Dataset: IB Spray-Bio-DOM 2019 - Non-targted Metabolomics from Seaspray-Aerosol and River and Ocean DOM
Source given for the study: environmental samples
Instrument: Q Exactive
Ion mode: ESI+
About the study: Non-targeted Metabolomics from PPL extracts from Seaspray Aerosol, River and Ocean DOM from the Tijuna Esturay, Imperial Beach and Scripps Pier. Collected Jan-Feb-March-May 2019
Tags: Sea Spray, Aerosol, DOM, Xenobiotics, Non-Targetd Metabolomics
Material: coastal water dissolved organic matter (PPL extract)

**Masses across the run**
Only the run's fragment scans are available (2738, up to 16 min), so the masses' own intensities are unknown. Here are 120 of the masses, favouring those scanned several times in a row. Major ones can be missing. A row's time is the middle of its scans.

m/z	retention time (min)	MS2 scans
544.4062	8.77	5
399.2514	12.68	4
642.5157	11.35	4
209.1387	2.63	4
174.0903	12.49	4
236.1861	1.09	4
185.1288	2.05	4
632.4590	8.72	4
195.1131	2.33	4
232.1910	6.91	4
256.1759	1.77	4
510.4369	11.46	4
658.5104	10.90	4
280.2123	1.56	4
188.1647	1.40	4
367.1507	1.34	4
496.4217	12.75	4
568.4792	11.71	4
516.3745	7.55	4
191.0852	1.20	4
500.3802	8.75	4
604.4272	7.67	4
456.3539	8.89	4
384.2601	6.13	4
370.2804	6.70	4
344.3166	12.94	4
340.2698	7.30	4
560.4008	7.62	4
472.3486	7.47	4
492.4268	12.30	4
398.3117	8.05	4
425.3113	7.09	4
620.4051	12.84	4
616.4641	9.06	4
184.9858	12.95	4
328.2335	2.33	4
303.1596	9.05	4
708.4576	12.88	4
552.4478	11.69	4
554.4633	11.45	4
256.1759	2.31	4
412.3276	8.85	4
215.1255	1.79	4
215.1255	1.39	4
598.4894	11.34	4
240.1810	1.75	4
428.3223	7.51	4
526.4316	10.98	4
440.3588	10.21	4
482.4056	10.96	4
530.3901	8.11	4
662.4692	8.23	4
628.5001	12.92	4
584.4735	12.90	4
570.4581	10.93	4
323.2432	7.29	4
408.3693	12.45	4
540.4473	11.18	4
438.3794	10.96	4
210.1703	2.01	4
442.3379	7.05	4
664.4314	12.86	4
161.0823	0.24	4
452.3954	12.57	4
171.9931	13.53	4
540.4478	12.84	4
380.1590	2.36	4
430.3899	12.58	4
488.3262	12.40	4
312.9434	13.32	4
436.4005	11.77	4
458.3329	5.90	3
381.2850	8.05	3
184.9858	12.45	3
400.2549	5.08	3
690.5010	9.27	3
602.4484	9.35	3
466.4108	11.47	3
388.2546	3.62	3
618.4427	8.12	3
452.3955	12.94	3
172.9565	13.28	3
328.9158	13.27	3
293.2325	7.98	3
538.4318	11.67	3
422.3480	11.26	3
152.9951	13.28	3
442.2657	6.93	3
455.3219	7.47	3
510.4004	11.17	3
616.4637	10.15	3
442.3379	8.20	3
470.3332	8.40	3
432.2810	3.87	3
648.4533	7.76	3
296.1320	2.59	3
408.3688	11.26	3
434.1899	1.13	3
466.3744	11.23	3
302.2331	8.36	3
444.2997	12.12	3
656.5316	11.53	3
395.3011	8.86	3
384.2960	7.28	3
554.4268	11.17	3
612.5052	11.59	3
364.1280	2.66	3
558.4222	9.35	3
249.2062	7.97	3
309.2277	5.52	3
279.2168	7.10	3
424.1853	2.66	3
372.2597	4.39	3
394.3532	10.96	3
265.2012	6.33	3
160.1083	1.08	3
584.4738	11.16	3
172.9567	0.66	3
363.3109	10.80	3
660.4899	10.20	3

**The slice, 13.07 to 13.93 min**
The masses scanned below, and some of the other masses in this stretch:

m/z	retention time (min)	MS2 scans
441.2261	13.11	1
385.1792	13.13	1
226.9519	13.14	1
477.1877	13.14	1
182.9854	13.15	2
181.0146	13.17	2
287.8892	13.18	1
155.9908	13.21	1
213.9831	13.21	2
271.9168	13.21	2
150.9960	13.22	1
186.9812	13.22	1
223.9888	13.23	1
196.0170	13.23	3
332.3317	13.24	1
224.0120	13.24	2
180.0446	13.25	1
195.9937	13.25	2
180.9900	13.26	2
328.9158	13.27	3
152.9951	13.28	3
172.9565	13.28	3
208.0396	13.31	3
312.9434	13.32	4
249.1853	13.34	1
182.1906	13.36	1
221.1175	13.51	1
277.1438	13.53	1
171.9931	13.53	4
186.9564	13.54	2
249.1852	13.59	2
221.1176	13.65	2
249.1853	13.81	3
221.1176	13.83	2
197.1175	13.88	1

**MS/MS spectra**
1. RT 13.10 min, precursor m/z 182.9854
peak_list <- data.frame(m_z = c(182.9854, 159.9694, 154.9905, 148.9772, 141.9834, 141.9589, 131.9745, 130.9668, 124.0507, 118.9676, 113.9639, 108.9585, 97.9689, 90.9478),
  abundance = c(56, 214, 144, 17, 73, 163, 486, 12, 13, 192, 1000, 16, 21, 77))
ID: Likely inorganic or metal-containing ion.

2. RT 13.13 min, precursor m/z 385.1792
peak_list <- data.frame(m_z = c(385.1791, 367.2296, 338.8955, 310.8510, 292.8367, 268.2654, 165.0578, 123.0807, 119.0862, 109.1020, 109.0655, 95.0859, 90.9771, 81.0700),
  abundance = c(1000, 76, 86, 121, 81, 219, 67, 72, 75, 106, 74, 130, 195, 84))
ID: Small ions: 123.0807 C8H11O+, 119.0862 C9H11+, 109.0655 C7H9O+, 95.0859 C7H11+, 81.0700 C6H9+.

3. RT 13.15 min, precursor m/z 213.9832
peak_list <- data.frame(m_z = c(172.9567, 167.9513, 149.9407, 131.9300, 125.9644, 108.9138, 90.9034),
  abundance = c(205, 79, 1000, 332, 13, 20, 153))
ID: Likely inorganic or metal-containing ion.

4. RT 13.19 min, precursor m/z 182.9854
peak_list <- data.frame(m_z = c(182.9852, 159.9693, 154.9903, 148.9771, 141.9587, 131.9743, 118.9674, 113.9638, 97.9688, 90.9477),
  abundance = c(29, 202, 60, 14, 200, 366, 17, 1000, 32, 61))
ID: Likely inorganic or metal-containing ion.

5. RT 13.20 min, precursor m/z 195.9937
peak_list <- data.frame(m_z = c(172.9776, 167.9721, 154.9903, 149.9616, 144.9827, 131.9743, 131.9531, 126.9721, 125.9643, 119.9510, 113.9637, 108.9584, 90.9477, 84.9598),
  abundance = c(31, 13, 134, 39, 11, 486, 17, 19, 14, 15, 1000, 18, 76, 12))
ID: Likely inorganic or metal-containing ion.

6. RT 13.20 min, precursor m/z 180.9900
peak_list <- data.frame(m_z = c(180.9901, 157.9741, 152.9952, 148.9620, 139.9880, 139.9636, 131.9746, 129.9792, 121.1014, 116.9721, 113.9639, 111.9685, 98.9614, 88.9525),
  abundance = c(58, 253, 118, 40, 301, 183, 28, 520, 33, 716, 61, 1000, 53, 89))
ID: Likely inorganic or metal-containing ion.

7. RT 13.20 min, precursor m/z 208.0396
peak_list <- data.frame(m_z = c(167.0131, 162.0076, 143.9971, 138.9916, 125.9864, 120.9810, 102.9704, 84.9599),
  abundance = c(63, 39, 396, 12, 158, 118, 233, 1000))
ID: Reads as calcium adduct ion (CaC7H10N3O2+).

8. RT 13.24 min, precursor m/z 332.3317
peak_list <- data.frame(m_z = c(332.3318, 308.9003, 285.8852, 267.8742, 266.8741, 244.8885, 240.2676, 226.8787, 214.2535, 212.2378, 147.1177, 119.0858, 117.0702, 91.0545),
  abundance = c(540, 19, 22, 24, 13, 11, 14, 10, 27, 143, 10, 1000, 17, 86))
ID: Composition C23H42N+; not identified further. Likely class: Benzene and substituted derivatives.
Assigned peaks: 332.3318 C23H42N+ precursor; 212.2378 C14H30N+ (C9H12 lost); 119.0858 C9H11+; 91.0545 C7H7+

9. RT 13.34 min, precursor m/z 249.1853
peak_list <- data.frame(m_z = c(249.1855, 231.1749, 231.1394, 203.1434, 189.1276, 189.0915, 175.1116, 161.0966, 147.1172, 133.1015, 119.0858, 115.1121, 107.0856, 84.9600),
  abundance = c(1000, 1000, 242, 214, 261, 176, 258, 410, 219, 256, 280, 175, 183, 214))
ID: Composition C16H25O2+; not identified further.
Assigned peaks: 249.1855 C16H25O2+ precursor; 231.1749 C16H23O+ (H2O lost); 203.1434 C14H19O+ (C2H6O lost); 189.1276 C13H17O+ (C3H8O lost); 175.1116 C12H15O+ (C4H10O lost); 161.0966 C11H13O+ (C5H12O lost); 147.1172 C11H15+ (C5H10O2 lost); 119.0858 C9H11+ (C7H14O2 lost); 115.1121 C7H15O+ (C9H10O lost); 107.0856 C8H11+ (C8H14O2 lost)

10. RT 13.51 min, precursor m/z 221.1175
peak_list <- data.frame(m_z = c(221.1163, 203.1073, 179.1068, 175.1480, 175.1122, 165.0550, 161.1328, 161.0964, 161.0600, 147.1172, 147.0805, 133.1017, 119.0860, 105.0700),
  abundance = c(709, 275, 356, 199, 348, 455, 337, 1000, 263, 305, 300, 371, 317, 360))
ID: Composition C13H17O3+; not identified further.
Assigned peaks: 221.1163 C13H17O3+ precursor; 203.1073 C13H15O2+ (H2O lost); 179.1068 C11H15O2+ (C2H2O lost); 175.1122 C12H15O+ (CH2O2 lost); 165.0550 C9H9O3+ (C4H8 lost); 161.0964 C11H13O+ (C2H4O2 lost); 161.0600 C10H9O2+ (C3H8O lost); 147.1172 C11H15+ (C2H2O3 lost); 147.0805 C10H11O+ (C3H6O2 lost); 119.0860 C9H11+ (C4H6O3 lost); 105.0700 C8H9+ (C5H8O3 lost)

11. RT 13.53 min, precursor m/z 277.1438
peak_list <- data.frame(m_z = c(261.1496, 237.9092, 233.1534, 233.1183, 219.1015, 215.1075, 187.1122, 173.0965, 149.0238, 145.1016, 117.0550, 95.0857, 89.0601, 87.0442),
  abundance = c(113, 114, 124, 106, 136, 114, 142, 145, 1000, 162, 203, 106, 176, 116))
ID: Composition C16H21O4+; not identified further.
Assigned peaks: 233.1534 C15H21O2+ (CO2 lost); 233.1183 C14H17O3+ (C2H4O lost); 219.1015 C13H15O3+ (C3H6O lost); 215.1075 C14H15O2+ (C2H6O2 lost); 187.1122 C13H15O+ (C3H6O3 lost); 173.0965 C12H13O+ (C4H8O3 lost); 149.0238 C8H5O3+ (C8H16O lost); 145.1016 C11H13+ (C5H8O4 lost); 117.0550 C5H9O3+ (C11H12O lost); 95.0857 C7H11+ (C9H10O4 lost); 87.0442 C4H7O2+ (C12H14O2 lost)

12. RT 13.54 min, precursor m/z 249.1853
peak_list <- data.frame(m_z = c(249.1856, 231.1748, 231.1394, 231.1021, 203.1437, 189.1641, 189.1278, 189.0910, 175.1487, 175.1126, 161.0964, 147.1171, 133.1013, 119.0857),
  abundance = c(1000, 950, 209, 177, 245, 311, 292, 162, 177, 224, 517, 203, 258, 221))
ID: Composition C16H25O2+; not identified further.
Assigned peaks: 249.1856 C16H25O2+ precursor; 231.1748 C16H23O+ (H2O lost); 203.1437 C14H19O+ (C2H6O lost); 189.1641 C14H21+ (C2H4O2 lost); 189.1278 C13H17O+ (C3H8O lost); 175.1487 C13H19+ (C3H6O2 lost); 175.1126 C12H15O+ (C4H10O lost); 161.0964 C11H13O+ (C5H12O lost); 147.1171 C11H15+ (C5H10O2 lost); 119.0857 C9H11+ (C7H14O2 lost)

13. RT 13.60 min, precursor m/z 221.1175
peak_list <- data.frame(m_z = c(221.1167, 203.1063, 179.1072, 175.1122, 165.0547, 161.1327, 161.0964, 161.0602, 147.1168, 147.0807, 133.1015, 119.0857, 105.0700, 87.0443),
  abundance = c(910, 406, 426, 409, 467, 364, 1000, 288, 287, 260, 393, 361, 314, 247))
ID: Composition C13H17O3+; not identified further.
Assigned peaks: 221.1167 C13H17O3+ precursor; 203.1063 C13H15O2+ (H2O lost); 179.1072 C11H15O2+ (C2H2O lost); 175.1122 C12H15O+ (CH2O2 lost); 165.0547 C9H9O3+ (C4H8 lost); 161.0964 C11H13O+ (C2H4O2 lost); 161.0602 C10H9O2+ (C3H8O lost); 147.1168 C11H15+ (C2H2O3 lost); 147.0807 C10H11O+ (C3H6O2 lost); 119.0857 C9H11+ (C4H6O3 lost); 105.0700 C8H9+ (C5H8O3 lost); 87.0443 C4H7O2+ (C9H10O lost)

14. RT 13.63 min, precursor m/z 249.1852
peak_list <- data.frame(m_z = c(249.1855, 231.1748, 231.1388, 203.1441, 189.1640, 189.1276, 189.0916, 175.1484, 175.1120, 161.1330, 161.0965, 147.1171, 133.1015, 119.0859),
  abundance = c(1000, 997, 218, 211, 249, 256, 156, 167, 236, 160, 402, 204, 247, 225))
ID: Composition C16H25O2+; not identified further.
Assigned peaks: 249.1855 C16H25O2+ precursor; 231.1748 C16H23O+ (H2O lost); 203.1441 C14H19O+ (C2H6O lost); 189.1640 C14H21+ (C2H4O2 lost); 189.1276 C13H17O+ (C3H8O lost); 175.1484 C13H19+ (C3H6O2 lost); 175.1120 C12H15O+ (C4H10O lost); 161.1330 C12H17+ (C4H8O2 lost); 161.0965 C11H13O+ (C5H12O lost); 147.1171 C11H15+ (C5H10O2 lost); 119.0859 C9H11+ (C7H14O2 lost)

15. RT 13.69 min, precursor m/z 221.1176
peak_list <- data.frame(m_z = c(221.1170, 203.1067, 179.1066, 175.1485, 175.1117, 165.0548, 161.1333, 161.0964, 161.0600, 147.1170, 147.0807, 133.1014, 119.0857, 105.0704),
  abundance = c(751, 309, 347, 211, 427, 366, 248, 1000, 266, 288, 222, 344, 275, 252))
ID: Composition C13H17O3+; not identified further.
Assigned peaks: 221.1170 C13H17O3+ precursor; 203.1067 C13H15O2+ (H2O lost); 179.1066 C11H15O2+ (C2H2O lost); 175.1117 C12H15O+ (CH2O2 lost); 165.0548 C9H9O3+ (C4H8 lost); 161.0964 C11H13O+ (C2H4O2 lost); 161.0600 C10H9O2+ (C3H8O lost); 147.1170 C11H15+ (C2H2O3 lost); 147.0807 C10H11O+ (C3H6O2 lost); 119.0857 C9H11+ (C4H6O3 lost); 105.0704 C8H9+ (C5H8O3 lost)

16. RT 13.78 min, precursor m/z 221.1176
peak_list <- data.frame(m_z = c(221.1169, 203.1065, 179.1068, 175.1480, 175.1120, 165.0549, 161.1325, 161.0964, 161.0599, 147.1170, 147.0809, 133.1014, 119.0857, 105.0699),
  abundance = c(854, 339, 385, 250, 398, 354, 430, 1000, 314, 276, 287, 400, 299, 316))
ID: Composition C13H17O3+; not identified further.
Assigned peaks: 221.1169 C13H17O3+ precursor; 203.1065 C13H15O2+ (H2O lost); 179.1068 C11H15O2+ (C2H2O lost); 175.1120 C12H15O+ (CH2O2 lost); 165.0549 C9H9O3+ (C4H8 lost); 161.0964 C11H13O+ (C2H4O2 lost); 161.0599 C10H9O2+ (C3H8O lost); 147.1170 C11H15+ (C2H2O3 lost); 147.0809 C10H11O+ (C3H6O2 lost); 119.0857 C9H11+ (C4H6O3 lost); 105.0699 C8H9+ (C5H8O3 lost)
Candidates, with the chance of each: CC12CCC(=O)C(CCC(=O)O)C1CCC2=O as [M+H-H2O]+ (0.07); CC(=O)C=CC12OC1(C)C=CC(=O)C2(C)C as [M+H]+ (0.05); other (0.88)

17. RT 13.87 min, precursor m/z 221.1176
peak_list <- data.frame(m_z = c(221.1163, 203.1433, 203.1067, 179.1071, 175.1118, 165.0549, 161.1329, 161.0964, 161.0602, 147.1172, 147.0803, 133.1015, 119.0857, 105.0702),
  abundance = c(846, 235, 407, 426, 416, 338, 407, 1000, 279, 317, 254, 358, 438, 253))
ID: Composition C13H17O3+; not identified further.
Assigned peaks: 221.1163 C13H17O3+ precursor; 203.1067 C13H15O2+ (H2O lost); 179.1071 C11H15O2+ (C2H2O lost); 175.1118 C12H15O+ (CH2O2 lost); 165.0549 C9H9O3+ (C4H8 lost); 161.0964 C11H13O+ (C2H4O2 lost); 161.0602 C10H9O2+ (C3H8O lost); 147.1172 C11H15+ (C2H2O3 lost); 147.0803 C10H11O+ (C3H6O2 lost); 119.0857 C9H11+ (C4H6O3 lost); 105.0702 C8H9+ (C5H8O3 lost)

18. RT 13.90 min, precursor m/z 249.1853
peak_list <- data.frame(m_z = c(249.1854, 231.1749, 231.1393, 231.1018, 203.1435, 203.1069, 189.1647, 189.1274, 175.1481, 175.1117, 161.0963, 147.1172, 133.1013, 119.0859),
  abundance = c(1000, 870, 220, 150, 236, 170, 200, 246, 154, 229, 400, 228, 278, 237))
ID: Likely formula C16H24O2 ([M+H]+, ion C16H25O2+).
Assigned peaks: 249.1854 C16H25O2+ precursor; 231.1749 C16H23O+ (H2O lost); 203.1435 C14H19O+ (C2H6O lost); 189.1647 C14H21+ (C2H4O2 lost); 189.1274 C13H17O+ (C3H8O lost); 175.1481 C13H19+ (C3H6O2 lost); 175.1117 C12H15O+ (C4H10O lost); 161.0963 C11H13O+ (C5H12O lost); 147.1172 C11H15+ (C5H10O2 lost); 119.0859 C9H11+ (C7H14O2 lost)

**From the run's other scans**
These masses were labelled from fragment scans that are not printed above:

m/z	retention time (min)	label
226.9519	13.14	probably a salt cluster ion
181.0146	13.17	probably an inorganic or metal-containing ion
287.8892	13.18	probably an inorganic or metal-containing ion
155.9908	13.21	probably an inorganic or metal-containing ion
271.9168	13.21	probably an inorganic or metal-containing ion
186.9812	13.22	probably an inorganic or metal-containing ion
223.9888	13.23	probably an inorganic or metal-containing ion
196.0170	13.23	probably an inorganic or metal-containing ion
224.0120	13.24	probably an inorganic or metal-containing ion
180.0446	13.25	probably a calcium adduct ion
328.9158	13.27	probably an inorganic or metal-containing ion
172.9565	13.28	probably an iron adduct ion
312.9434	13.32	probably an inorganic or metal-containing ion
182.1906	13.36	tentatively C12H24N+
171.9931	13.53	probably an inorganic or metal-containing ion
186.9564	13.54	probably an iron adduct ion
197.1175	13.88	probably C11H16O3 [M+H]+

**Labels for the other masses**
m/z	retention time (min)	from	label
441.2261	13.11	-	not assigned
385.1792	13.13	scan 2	not assigned
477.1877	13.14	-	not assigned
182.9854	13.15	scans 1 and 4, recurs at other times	probably an inorganic or metal-containing ion (perhaps background, or a peak's tail)
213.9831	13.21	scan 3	probably an inorganic or metal-containing ion
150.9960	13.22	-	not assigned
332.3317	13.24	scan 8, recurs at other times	C23H42N+ (perhaps background, or a peak's tail)
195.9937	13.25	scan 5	probably an inorganic or metal-containing ion
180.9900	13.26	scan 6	probably an inorganic or metal-containing ion
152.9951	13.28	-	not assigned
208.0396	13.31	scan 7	probably a calcium adduct ion
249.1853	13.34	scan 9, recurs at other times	C16H25O2+ (perhaps background, or a peak's tail)
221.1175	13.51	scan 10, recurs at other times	C13H17O3+ (perhaps background, or a peak's tail)
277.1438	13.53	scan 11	C16H21O4+
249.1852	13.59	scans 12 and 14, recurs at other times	C16H25O2+ (perhaps background, or a peak's tail)
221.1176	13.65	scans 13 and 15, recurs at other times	C13H17O3+ (perhaps background, or a peak's tail)
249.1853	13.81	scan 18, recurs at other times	probably C16H24O2 [M+H]+ (perhaps background, or a peak's tail)
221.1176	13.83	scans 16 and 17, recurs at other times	C13H17O3+ (perhaps background, or a peak's tail)